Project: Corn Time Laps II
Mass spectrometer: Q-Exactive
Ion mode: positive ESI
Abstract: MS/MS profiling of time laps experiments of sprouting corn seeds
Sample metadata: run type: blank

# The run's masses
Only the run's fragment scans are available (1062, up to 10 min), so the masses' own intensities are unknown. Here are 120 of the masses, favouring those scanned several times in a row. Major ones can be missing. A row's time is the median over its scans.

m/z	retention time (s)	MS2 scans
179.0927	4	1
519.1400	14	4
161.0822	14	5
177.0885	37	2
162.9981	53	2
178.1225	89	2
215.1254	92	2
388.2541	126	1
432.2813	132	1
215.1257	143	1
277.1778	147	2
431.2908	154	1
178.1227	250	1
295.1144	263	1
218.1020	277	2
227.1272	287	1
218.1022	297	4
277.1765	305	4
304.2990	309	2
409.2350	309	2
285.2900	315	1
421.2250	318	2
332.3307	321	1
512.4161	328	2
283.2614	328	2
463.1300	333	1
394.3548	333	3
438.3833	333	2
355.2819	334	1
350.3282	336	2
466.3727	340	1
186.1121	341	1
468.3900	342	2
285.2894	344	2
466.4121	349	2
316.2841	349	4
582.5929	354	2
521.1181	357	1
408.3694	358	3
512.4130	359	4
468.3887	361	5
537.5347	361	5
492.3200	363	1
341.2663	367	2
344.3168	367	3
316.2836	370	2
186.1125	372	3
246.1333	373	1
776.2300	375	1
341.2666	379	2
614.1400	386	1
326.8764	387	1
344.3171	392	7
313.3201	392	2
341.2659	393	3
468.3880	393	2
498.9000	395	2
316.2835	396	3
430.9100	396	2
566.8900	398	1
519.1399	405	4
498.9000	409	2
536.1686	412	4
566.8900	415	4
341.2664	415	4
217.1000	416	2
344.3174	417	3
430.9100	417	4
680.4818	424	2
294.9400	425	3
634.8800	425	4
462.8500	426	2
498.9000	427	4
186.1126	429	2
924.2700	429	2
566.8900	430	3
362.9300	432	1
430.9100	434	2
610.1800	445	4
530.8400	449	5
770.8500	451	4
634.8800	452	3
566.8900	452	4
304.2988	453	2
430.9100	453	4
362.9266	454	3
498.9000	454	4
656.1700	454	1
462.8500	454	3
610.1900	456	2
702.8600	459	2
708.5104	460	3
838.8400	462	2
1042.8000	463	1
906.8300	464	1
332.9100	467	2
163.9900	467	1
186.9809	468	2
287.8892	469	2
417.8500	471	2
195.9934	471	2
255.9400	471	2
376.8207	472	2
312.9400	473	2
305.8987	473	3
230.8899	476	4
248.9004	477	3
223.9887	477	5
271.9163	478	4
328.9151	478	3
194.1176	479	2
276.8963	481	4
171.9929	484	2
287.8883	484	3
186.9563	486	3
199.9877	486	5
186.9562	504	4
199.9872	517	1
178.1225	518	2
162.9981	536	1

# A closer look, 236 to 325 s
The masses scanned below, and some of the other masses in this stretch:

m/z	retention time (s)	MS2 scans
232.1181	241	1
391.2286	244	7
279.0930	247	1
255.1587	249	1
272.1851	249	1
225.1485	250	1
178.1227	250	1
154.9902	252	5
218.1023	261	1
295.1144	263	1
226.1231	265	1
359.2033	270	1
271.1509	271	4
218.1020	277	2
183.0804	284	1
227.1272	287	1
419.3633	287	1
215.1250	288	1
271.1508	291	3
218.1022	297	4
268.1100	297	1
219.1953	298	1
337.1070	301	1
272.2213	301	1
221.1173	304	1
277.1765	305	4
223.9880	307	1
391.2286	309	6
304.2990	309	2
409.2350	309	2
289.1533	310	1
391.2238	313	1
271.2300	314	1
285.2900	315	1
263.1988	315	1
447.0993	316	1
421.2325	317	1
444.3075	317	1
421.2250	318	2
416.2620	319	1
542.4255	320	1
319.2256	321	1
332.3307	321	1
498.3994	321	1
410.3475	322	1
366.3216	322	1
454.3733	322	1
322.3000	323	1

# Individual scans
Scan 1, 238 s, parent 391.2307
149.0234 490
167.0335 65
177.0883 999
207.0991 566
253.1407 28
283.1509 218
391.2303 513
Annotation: Likely Hexa(methoxymethyl)melamine, COCN(COC)c1nc(N(COC)COC)nc(N(COC)COC)n1 (C15H30N6O6, [M+H]+). Estimated probability 0.79. Likely class: Organonitrogen compounds.
Assigned peaks:
149.0234: C8H5O3+
167.0335: C8H7O4+
391.2303: precursor
Structure candidates for C15H30N6O6 [M+H]+, most likely first:
Hexa(methoxymethyl)melamine, COCN(COC)c1nc(N(COC)COC)nc(N(COC)COC)n1, p=0.79
none of these, p=0.21

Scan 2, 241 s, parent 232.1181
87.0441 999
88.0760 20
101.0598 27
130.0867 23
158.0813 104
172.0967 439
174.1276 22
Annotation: Ion C10H18NO5+, likely [M+H]+ of C10H17NO5; structure open. Estimated probability 0.98. Likely class: Carboxylic acids and derivatives.
Assigned peaks:
87.0441: C4H7O2+ loss of C6H11NO3
158.0813: C7H12NO3+ loss of C3H6O2
172.0967: C8H14NO3+ loss of C2H4O2
Structure candidates for C10H17NO5 [M+H]+, most likely first:
2-[acetyl(2-acetyloxyethyl)amino]ethyl acetate, CC(=O)OCCN(CCOC(C)=O)C(C)=O, p=0.51
none of these, p=0.49

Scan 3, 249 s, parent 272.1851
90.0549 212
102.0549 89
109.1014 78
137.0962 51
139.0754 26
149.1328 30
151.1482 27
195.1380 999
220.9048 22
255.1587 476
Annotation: Composition C14H26NO4+; not identified further. Estimated probability 1.00.
Assigned peaks:
109.1014: C8H13+ loss of C6H13NO4
137.0962: C9H13O+ loss of C5H13NO3
195.1380: C12H19O2+ loss of C2H7NO2
255.1587: C14H23O4+ loss of NH3

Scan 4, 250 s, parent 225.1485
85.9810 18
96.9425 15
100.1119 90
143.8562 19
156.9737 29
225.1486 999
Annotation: Tentative composition C13H21O3+. This scan alone may not settle the call.

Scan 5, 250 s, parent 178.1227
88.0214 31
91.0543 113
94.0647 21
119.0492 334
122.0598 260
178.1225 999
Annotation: Ion C11H16NO+, likely [M+H]+ of C11H15NO; structure open. Estimated probability 0.93.
Assigned peaks:
91.0543: C7H7+ loss of C4H9NO
94.0647: C6H8N+ loss of C5H8O
119.0492: C8H7O+ loss of C3H9N
122.0598: C7H8NO+ loss of C4H8
178.1225: precursor

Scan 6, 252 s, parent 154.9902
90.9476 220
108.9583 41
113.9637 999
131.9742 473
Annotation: Reads as inorganic or metal-containing ion. Estimated probability 0.80.

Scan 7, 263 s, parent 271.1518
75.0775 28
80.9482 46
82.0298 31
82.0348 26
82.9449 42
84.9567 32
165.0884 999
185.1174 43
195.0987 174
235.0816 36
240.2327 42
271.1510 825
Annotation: No annotation.

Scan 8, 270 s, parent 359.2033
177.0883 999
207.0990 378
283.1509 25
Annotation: Composition C14H27N6O5+; not identified further. Estimated probability 0.97. Likely class: Organonitrogen compounds.
Assigned peaks:
207.0990: C7H15N2O5+ loss of C7H12N4

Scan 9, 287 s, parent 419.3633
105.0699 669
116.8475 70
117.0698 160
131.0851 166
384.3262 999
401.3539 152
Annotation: Ion C26H47N2O2+, likely [M+H]+ of C26H46N2O2; structure open. Estimated probability 0.83.
Assigned peaks:
105.0699: C8H9+
117.0698: C9H9+
131.0851: C10H11+
384.3262: C26H42NO+ loss of H2O + NH3
401.3539: C26H45N2O+ loss of H2O

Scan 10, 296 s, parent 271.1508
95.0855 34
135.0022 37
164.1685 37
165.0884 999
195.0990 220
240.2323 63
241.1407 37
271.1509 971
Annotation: Candidate ion formulas, none certain: C9H23N2O7+, score 0.10.

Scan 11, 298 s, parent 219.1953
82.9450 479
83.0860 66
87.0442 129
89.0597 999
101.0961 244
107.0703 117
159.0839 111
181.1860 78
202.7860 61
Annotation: Tentatively 1-[2-(2-butoxyethoxy)ethoxy]butane, CCCCOCCOCCOCCCC (C12H26O3, [M+H]+). Estimated probability 0.64. Likely class: Organooxygen compounds.
Assigned peaks:
83.0860: C6H11+
87.0442: C4H7O2+
101.0961: C6H13O+ loss of C6H14O2
107.0703: C4H11O3+ loss of C8H16
Structure candidates for C12H26O3 [M+H]+, most likely first:
1-[2-(2-butoxyethoxy)ethoxy]butane, CCCCOCCOCCOCCCC, p=0.64
none of these, p=0.36

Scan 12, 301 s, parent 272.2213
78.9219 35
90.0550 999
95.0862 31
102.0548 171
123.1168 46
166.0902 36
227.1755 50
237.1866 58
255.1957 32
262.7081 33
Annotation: Composition C15H30NO3+; not identified further. Estimated probability 1.00. Likely class: Carboxylic acids and derivatives.
Assigned peaks:
90.0550: C3H8NO2+ loss of C12H22O
102.0548: C4H8NO2+ loss of C11H22O
123.1168: C9H15+ loss of C6H15NO3
237.1866: C15H25O2+ loss of H2O + NH3

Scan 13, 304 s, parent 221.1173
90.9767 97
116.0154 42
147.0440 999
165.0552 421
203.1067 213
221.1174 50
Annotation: Composition C13H17O3+; not identified further. Estimated probability 1.00. Likely class: Cinnamic acids and derivatives.
Assigned peaks:
147.0440: C9H7O2+ loss of C4H10O
165.0552: C9H9O3+ loss of C4H8
203.1067: C13H15O2+ loss of H2O
221.1174: precursor

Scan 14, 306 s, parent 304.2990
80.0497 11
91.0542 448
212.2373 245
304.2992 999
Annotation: Composition C21H38N+; not identified further. Estimated probability 1.00. Likely class: Benzene and substituted derivatives.
Assigned peaks:
91.0542: C7H7+
212.2373: C14H30N+ loss of C7H8
304.2992: precursor

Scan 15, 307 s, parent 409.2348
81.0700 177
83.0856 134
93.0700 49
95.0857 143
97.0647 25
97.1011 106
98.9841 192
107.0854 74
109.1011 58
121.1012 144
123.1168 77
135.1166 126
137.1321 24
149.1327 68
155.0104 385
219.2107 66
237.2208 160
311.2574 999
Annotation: A weak lead: LPA 16:1, C19H37O7P, [M+H]+. Estimated probability 0.56.
Assigned peaks:
81.0700: C6H9+
83.0856: C6H11+
93.0700: C7H9+
95.0857: C7H11+
97.1011: C7H13+
98.9841: H4O4P+
107.0854: C8H11+
109.1011: C8H13+
121.1012: C9H13+
123.1168: C9H15+
135.1166: C10H15+
149.1327: C11H17+
155.0104: C3H8O5P+
219.2107: C16H27+
237.2208: C16H29O+ loss of C3H9O6P
311.2574: C19H35O3+ loss of H3PO4

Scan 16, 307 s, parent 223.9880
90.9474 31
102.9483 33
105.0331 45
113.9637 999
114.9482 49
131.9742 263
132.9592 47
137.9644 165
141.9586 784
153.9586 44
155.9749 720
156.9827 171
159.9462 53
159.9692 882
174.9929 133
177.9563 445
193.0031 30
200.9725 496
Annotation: Reads as inorganic or metal-containing ion. Estimated probability 0.80.

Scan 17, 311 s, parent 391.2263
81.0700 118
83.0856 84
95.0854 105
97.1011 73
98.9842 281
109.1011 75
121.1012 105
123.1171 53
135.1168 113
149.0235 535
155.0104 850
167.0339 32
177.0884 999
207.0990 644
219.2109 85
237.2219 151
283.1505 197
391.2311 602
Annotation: Ion C15H31N6O6+, likely [M+H]+ of C15H30N6O6; structure open. Estimated probability 0.75.
Assigned peaks:
81.0700: C6H9+
83.0856: C6H11+
95.0854: C7H11+
97.1011: C7H13+
109.1011: C8H13+
121.1012: C9H13+
123.1171: C9H15+
135.1168: C10H15+
149.0235: C8H5O3+
391.2311: precursor
Structure candidates for C15H30N6O6 [M+H]+, most likely first:
Hexa(methoxymethyl)melamine, COCN(COC)c1nc(N(COC)COC)nc(N(COC)COC)n1, p=0.34
COCN(Cc1nc(N(COC)COC)nc(N(COC)COC)n1)OC, p=0.04
none of these, p=0.62

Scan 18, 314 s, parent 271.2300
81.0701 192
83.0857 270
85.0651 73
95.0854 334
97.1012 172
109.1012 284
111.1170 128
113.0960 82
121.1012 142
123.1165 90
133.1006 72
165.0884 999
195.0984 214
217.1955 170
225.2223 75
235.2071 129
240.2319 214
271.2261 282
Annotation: Not annotated.

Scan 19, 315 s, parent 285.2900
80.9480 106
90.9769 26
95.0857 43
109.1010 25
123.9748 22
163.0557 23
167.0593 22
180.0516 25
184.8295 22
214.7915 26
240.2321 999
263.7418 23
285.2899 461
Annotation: Candidate ion formulas, none certain: C17H37N2O+, score 0.39. Precursor loses C2H7N to 240.2321.

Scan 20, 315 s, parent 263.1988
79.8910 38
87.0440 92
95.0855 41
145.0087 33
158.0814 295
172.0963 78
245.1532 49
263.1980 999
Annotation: Small ions: 95.0855 C7H11+, 87.0440 C4H7O2+.

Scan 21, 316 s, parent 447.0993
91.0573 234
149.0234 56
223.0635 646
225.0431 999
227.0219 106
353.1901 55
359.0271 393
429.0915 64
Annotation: Reads as siloxane background ion. Estimated probability 0.95.

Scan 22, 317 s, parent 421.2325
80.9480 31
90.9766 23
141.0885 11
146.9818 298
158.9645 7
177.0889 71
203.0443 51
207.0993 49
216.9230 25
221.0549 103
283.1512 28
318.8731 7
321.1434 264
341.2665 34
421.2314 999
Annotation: Ion C18H39NaO7P+, likely [M+Na]+ of C18H39O7P; structure open. Estimated probability 0.97. Likely class: Organic phosphoric acids and derivatives.
Assigned peaks:
146.9818: C2H5NaO4P+
203.0443: C6H13NaO4P+
221.0549: C6H15NaO5P+
321.1434: C12H27NaO6P+ loss of C6H12O
341.2665: C18H38NaO4+ loss of HPO3
421.2314: precursor
Structure candidates for C18H39O7P [M+Na]+, most likely first:
Tri(butoxyethyl)phosphate, CCCCOCCOP(=O)(OCCOCCCC)OCCOCCCC, p=0.17
none of these, p=0.83

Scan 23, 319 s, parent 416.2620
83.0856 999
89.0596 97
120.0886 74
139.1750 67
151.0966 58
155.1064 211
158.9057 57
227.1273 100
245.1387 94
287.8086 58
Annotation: Ion C21H38NO7+, likely [M+NH4]+ of C21H34O7; structure open. This scan alone may not settle the call. Estimated probability 0.73.
Assigned peaks:
83.0856: C6H11+
89.0596: C4H9O2+
151.0966: C6H15O4+
155.1064: C9H15O2+
227.1273: C12H19O4+ loss of C9H19NO3
245.1387: C12H21O5+ loss of C9H17NO2

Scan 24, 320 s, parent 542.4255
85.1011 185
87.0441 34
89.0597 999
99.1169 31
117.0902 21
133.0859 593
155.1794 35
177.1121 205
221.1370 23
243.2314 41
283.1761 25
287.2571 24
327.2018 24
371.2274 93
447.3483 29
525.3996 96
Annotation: Level 3: related to the [M+NH4]+ ion of Polidocanol, CCCCCCCCCCCCOCCOCCOCCOCCOCCOCCOCCOCCOCCO, with -C3H6O (-58.0419 Da). Formula C27H56O9, [M+NH4]+. The link is tentative.
Assigned peaks:
85.1011: C6H13+
87.0441: C4H7O2+
89.0597: C4H9O2+
99.1169: C7H15+
117.0902: C6H13O2+
133.0859: C6H13O3+
155.1794: C11H23+
177.1121: C8H17O4+
221.1370: C10H21O5+
243.2314: C15H31O2+
283.1761: C12H27O7+
327.2018: C14H31O8+
371.2274: C16H35O9+ loss of C11H25N
525.3996: C27H57O9+ loss of NH3

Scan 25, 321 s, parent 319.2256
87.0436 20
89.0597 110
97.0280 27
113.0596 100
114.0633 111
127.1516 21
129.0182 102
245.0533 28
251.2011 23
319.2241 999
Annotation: Tentative composition C18H32NaO3+. This scan alone may not settle the call. Estimated probability 0.50.
Assigned peaks:
87.0436: C4H7O2+
97.0280: C5H5O2+
113.0596: C6H9O2+
251.2011: C16H27O2+ loss of C2H5NaO
319.2241: precursor

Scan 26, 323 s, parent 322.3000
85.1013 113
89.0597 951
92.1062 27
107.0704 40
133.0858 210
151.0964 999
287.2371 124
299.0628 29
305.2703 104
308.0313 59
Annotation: Small ions: 89.0597 C4H9O2+, 85.1013 C6H13+. Commonly read as 89.0597 (polyethylene glycol unit), though other structures fit.

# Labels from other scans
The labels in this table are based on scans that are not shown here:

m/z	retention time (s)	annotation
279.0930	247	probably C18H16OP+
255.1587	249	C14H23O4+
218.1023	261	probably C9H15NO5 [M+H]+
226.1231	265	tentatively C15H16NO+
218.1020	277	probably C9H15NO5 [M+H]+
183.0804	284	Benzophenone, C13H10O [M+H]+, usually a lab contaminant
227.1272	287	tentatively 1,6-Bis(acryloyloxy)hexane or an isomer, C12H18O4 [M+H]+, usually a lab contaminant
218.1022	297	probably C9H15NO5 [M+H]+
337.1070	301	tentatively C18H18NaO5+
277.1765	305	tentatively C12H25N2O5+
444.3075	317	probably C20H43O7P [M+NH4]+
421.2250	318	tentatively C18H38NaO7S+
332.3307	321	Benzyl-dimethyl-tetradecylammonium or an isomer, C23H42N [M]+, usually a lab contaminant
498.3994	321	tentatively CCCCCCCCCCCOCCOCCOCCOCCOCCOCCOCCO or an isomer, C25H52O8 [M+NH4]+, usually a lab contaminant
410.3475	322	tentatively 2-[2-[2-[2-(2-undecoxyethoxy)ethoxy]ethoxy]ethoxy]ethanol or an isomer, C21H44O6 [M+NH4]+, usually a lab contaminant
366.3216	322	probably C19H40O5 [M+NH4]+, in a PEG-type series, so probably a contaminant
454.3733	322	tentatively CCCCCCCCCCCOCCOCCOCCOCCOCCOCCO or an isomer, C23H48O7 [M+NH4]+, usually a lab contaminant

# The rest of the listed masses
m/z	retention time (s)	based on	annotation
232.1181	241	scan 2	probably C10H17NO5 [M+H]+
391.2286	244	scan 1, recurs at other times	likely Hexa(methoxymethyl)melamine, C15H30N6O6 [M+H]+, usually a lab contaminant (perhaps background, or a peak's tail)
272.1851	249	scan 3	C14H26NO4+
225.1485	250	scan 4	tentatively C13H21O3+
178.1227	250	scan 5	probably C11H15NO [M+H]+
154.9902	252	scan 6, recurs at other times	probably an inorganic or metal-containing ion (perhaps background, or a peak's tail)
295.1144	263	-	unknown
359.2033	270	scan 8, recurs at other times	C14H27N6O5+ (perhaps background, or a peak's tail)
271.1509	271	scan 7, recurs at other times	unknown (perhaps background, or a peak's tail)
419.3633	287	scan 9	probably C26H46N2O2 [M+H]+
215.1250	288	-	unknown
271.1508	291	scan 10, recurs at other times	unknown (perhaps background, or a peak's tail)
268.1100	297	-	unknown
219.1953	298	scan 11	tentatively 1-[2-(2-butoxyethoxy)ethoxy]butane, C12H26O3 [M+H]+, usually a lab contaminant
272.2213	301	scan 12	C15H30NO3+
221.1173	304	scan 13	C13H17O3+
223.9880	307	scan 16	probably an inorganic or metal-containing ion
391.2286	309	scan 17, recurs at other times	probably C15H30N6O6 [M+H]+ (perhaps background, or a peak's tail)
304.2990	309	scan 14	C21H38N+
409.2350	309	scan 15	tentatively LPA 16:1, C19H37O7P [M+H]+
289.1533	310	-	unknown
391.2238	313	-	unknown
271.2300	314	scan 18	unknown
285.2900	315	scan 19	unknown
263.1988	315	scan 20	unknown
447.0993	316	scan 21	probably a siloxane background ion
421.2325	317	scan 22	probably C18H39O7P [M+Na]+
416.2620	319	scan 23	probably C21H34O7 [M+NH4]+
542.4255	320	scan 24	probably C27H56O9 [M+NH4]+, in a PEG-type series, so probably a contaminant
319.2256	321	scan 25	tentatively C18H32NaO3+
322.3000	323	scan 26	unknown